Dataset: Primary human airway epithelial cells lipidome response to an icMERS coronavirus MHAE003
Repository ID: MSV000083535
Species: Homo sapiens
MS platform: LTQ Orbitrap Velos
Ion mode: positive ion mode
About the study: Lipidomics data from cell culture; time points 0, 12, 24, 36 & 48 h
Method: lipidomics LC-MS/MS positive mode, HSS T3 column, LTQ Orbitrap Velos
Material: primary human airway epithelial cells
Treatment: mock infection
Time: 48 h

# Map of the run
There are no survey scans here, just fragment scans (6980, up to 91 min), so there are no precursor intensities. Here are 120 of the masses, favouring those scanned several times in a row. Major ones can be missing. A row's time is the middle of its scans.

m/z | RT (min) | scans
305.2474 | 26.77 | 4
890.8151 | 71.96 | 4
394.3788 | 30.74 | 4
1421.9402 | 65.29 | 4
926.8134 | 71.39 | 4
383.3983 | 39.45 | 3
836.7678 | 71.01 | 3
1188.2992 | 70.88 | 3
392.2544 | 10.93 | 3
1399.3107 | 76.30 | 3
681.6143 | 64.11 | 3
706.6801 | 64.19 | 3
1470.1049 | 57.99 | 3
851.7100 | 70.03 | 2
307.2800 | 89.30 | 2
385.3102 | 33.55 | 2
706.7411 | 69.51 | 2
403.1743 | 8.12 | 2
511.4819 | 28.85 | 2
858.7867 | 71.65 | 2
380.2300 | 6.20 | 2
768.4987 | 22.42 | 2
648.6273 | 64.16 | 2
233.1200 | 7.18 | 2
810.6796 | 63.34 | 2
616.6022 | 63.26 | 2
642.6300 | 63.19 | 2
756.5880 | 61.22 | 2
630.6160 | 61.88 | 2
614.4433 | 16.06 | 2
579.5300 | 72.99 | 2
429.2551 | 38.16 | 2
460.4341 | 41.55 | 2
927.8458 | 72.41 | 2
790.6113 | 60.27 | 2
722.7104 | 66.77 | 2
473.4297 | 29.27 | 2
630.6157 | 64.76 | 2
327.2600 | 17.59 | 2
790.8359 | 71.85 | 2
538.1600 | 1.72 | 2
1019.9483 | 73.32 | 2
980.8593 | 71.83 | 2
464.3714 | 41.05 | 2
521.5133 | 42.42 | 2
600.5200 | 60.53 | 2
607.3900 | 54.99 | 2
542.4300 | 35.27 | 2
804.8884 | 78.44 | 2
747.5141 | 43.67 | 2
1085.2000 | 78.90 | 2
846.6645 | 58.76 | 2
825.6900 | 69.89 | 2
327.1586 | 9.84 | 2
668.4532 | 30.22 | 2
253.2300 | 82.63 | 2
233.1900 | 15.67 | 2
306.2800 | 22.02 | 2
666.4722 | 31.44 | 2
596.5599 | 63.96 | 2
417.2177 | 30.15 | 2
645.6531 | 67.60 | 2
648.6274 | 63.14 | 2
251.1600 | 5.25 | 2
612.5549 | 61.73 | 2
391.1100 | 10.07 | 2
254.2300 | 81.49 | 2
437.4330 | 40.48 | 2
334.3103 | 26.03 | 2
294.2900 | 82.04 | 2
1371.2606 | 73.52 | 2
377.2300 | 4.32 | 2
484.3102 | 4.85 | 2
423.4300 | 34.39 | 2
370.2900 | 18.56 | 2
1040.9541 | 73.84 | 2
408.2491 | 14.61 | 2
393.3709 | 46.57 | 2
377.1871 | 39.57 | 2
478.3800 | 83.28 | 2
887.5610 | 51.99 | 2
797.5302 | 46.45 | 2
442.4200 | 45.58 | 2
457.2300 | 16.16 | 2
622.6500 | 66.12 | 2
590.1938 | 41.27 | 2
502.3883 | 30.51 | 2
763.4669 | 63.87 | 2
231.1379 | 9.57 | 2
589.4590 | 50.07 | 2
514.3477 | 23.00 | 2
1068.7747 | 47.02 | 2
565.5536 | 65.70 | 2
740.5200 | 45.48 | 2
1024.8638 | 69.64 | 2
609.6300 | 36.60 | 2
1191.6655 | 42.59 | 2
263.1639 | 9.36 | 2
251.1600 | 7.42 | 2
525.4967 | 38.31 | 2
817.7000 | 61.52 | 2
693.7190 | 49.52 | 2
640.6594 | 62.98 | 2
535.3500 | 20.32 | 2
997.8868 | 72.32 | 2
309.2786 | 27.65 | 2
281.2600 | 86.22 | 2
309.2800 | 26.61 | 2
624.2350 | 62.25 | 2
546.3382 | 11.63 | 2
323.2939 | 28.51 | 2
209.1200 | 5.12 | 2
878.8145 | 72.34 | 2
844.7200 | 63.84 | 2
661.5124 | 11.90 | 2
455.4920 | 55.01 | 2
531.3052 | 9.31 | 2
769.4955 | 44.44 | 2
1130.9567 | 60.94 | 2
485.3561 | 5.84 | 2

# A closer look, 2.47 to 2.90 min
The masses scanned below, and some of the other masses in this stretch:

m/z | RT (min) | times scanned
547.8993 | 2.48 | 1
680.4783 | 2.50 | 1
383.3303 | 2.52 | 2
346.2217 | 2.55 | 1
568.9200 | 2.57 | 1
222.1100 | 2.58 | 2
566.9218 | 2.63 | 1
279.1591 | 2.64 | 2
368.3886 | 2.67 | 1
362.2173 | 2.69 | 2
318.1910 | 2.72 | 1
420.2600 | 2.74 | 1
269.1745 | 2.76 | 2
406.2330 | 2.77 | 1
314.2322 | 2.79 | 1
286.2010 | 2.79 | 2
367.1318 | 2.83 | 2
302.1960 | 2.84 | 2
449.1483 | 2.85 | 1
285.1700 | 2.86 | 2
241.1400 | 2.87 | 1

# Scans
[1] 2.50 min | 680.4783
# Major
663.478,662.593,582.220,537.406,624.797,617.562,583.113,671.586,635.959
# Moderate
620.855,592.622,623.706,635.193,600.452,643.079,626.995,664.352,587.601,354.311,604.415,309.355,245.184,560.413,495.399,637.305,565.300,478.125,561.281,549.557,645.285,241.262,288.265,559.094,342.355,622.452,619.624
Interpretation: Ion formula probably C42H67NO4P+. Another ion of the same compound would help confirm this. Some main peaks are unassigned, so the spectrum may be mixed.

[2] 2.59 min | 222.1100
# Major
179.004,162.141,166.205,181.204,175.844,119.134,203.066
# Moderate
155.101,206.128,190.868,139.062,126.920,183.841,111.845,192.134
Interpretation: Ion formula probably C12H16NO3+. A better scan would help confirm this. Some main peaks are unassigned, so the spectrum may be mixed.

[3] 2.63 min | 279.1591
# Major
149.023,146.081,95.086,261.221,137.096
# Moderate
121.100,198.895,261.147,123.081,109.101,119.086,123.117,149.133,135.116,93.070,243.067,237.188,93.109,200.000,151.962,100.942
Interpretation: C16H23O4+; most likely C16H22O4 as [M+H]+. No structure assigned. Class: Benzene and substituted derivatives.
Peaks:
93.070: C7H9+
95.086: C7H11+
109.101: C8H13+
119.086: C9H11+
121.100: C9H13+
123.081: C8H11O+
123.117: C9H15+
135.116: C10H15+
137.096: C9H13O+
149.023: C8H5O3+
149.133: C11H17+
261.147: C16H21O3+ loss of H2O

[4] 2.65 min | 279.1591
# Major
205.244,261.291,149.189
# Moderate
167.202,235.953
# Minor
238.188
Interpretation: Ion formula C16H23O4+; adduct and structure open. A better scan would help confirm this. Some main peaks are unassigned, so the spectrum may be mixed.

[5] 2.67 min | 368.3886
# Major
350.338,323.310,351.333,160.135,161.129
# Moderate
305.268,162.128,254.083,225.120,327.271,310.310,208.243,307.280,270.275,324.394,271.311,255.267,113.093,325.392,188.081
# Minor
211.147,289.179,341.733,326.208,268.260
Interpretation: Ion formula probably C24H50NO+. A better scan would help confirm this. Some main peaks are unassigned, so the spectrum may be mixed.

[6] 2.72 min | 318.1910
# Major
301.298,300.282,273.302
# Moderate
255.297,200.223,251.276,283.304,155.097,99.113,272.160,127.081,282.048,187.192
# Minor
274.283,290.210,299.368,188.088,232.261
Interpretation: Ion formula probably C15H28NO6+. A better scan would help confirm this. Some main peaks are unassigned, so the spectrum may be mixed.

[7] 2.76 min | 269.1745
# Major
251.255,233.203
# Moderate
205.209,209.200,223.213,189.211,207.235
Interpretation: Ion formula C15H25O4+; adduct and structure open. A better scan would help confirm this. Some main peaks are unassigned, so the spectrum may be mixed.

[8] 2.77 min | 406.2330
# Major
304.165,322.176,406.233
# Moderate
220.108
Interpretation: Formula candidates: C21H32N3O5+, score 0.56. Top candidate: [M+H]+ of C21H31N3O5. If C21H32N3O5+: assigned product ions: 322.176 C16H24N3O4+, 304.165 C16H22N3O3+, 220.108 C11H14N3O2+. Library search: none.

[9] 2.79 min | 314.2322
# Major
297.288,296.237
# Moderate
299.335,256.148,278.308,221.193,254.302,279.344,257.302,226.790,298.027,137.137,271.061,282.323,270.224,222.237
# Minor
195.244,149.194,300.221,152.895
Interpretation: Ion formula probably C17H32NO4+. A better scan would help confirm this. Some main peaks are unassigned, so the spectrum may be mixed.

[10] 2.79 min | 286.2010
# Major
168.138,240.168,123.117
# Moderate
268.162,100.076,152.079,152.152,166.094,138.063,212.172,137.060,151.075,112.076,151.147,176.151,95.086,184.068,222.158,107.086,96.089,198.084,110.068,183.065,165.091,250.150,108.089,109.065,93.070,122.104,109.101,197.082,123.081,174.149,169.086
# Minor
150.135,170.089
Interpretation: Ion formula C15H28NO4+; adduct and structure open. A better scan would help confirm this.
Peaks:
93.070: C7H9+
95.086: C7H11+
100.076: C5H10NO+
107.086: C8H11+
109.065: C7H9O+
109.101: C8H13+
112.076: C6H10NO+
123.081: C8H11O+
123.117: C9H15+
137.060: C8H9O2+
151.075: C9H11O2+
151.147: C11H19+
168.138: C10H18NO+
169.086: C9H13O3+
174.149: C9H20NO2+

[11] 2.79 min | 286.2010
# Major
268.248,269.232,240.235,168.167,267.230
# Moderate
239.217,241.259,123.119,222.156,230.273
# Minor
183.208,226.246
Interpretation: Ion formula probably C15H28NO4+. A better scan would help confirm this. Some main peaks are unassigned, so the spectrum may be mixed.

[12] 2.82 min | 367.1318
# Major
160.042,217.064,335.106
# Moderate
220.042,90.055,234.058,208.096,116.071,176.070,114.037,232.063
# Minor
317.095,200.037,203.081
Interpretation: [M+H]+ of C17H22N2O5S, probably COC(=O)C(NC(=O)Cc1ccccc1)C1NC(C(=O)O)C(C)(C)S1. Class: Carboxylic acids and derivatives.
Peaks:
90.055: C3H8NO2+
114.037: C5H8NS+
116.071: C5H10NO2+
160.042: C6H10NO2S+ from *C1NC(C(=O)O)C(C)(C)S1
176.070: C10H10NO2+
200.037: C8H10NO3S+
203.081: C11H11N2O2+
208.096: C11H14NO3+ from *C(NC(=O)Cc1ccccc1)C(=O)OC
220.042: C11H10NO2S+
232.063: C9H14NO4S+ from *C(C(=O)OC)C1NC(C(=O)O)C(C)(C)S1
234.058: C12H12NO2S+
317.095: C16H17N2O3S+
335.106: C16H19N2O4S+ loss of CH4O
Structure candidates for C17H22N2O5S [M+H]+, most likely first:
COC(=O)C(NC(=O)Cc1ccccc1)C1NC(C(=O)O)C(C)(C)S1: 72%
other: 28%

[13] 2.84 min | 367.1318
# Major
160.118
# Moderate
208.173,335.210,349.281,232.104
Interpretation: Ion formula C17H23N2O5S+; adduct and structure open. A better scan would help confirm this. Some main peaks are unassigned, so the spectrum may be mixed.

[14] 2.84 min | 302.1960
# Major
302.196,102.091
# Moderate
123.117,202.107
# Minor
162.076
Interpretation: [M+H]+ of C15H27NO5; a weak lead is CC1(C)CC(OC(=O)CCC(=O)O)CC(C)(C)N1CCO or something close to it.
Peaks:
102.091: C5H12NO+
123.117: C9H15+
162.076: C6H12NO4+
202.107: C9H16NO4+
302.196: C15H28NO5+ (precursor)

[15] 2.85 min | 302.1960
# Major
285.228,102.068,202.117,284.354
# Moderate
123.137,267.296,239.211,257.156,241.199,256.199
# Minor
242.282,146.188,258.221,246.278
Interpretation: Ion formula C15H28NO5+; adduct and structure open. A better scan would help confirm this. Some main peaks are unassigned, so the spectrum may be mixed.

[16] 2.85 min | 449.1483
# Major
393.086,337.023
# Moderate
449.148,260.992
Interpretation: Ion formula probably C19H31O8P2+. A better scan would help confirm this.
Peaks:
260.992: C5H11O8P2+
337.023: C11H15O8P2+
393.086: C15H23O8P2+ loss of C4H8
449.148: C19H31O8P2+ (precursor)
Structure candidates for C19H30O8P2 [M+H]+, most likely first:
CC(C)(C)c1ccc(OP2(=O)OCC3(COP(=O)(O)OC3)CO2)c(C(C)(C)C)c1: 32%
other: 68%

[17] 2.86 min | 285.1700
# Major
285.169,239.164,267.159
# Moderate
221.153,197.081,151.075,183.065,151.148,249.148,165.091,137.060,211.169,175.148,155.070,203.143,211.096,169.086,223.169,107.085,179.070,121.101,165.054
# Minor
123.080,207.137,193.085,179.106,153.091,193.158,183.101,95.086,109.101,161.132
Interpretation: C15H25O5+; most likely C15H24O5 as [M+H]+. No structure assigned.
Peaks:
95.086: C7H11+
107.085: C8H11+
109.101: C8H13+
121.101: C9H13+
123.080: C8H11O+
137.060: C8H9O2+
151.075: C9H11O2+
151.148: C11H19+
153.091: C9H13O2+
155.070: C8H11O3+
161.132: C12H17+
165.091: C10H13O2+
169.086: C9H13O3+
175.148: C13H19+
179.106: C11H15O2+
183.065: C9H11O4+
183.101: C10H15O3+
193.158: C13H21O+ loss of C2H4O4
197.081: C10H13O4+ loss of C5H12O
203.143: C14H19O+
207.137: C13H19O2+ loss of C2H6O3
211.096: C11H15O4+ loss of C4H10O
211.169: C13H23O2+ loss of C2H2O3
221.153: C14H21O2+ loss of CH2O2 + H2O
223.169: C14H23O2+ loss of CH2O3
239.164: C14H23O3+ loss of CH2O2
249.148: C15H21O3+ loss of 2 H2O
267.159: C15H23O4+ loss of H2O
285.169: C15H25O5+ (precursor)

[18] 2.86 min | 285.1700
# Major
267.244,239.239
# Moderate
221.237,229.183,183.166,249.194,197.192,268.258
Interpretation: Ion formula C15H25O5+; adduct and structure open. A better scan would help confirm this. Some main peaks are unassigned, so the spectrum may be mixed.

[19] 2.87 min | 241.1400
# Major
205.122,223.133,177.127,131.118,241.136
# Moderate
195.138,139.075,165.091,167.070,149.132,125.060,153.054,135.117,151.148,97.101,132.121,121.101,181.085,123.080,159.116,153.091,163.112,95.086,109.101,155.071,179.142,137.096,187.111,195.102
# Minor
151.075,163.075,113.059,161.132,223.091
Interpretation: By mass alone: 97.101 C7H13+. Formula: undetermined. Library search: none.

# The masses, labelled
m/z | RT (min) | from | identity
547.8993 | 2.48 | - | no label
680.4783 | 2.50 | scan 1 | tentatively C42H67NO4P+ (the spectrum may be mixed)
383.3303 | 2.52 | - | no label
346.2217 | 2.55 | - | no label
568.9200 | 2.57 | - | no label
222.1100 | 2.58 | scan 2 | tentatively C12H16NO3+ (the spectrum may be mixed)
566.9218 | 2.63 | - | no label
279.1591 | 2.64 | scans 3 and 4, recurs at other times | probably C16H22O4 [M+H]+ (perhaps background, or a peak's tail)
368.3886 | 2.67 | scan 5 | tentatively C24H50NO+ (the spectrum may be mixed)
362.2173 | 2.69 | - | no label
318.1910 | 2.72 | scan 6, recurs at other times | tentatively C15H28NO6+ (the spectrum may be mixed) (perhaps background, or a peak's tail)
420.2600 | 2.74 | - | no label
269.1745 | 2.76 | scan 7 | probably C15H25O4+ (the spectrum may be mixed)
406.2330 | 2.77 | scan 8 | no label
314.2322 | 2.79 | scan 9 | tentatively C17H32NO4+ (the spectrum may be mixed)
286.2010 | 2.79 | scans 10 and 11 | probably C15H28NO4+
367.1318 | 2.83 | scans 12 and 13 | likely COC(=O)C(NC(=O)Cc1ccccc1)C1NC(C(=O)O)C(C)(C)S1, C17H22N2O5S [M+H]+
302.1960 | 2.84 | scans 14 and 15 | tentatively CC1(C)CC(OC(=O)CCC(=O)O)CC(C)(C)N1CCO or an isomer, C15H27NO5 [M+H]+, usually a lab contaminant
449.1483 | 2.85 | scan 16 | tentatively C19H31O8P2+
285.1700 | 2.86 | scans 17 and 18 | probably C15H24O5 [M+H]+
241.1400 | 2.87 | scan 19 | no label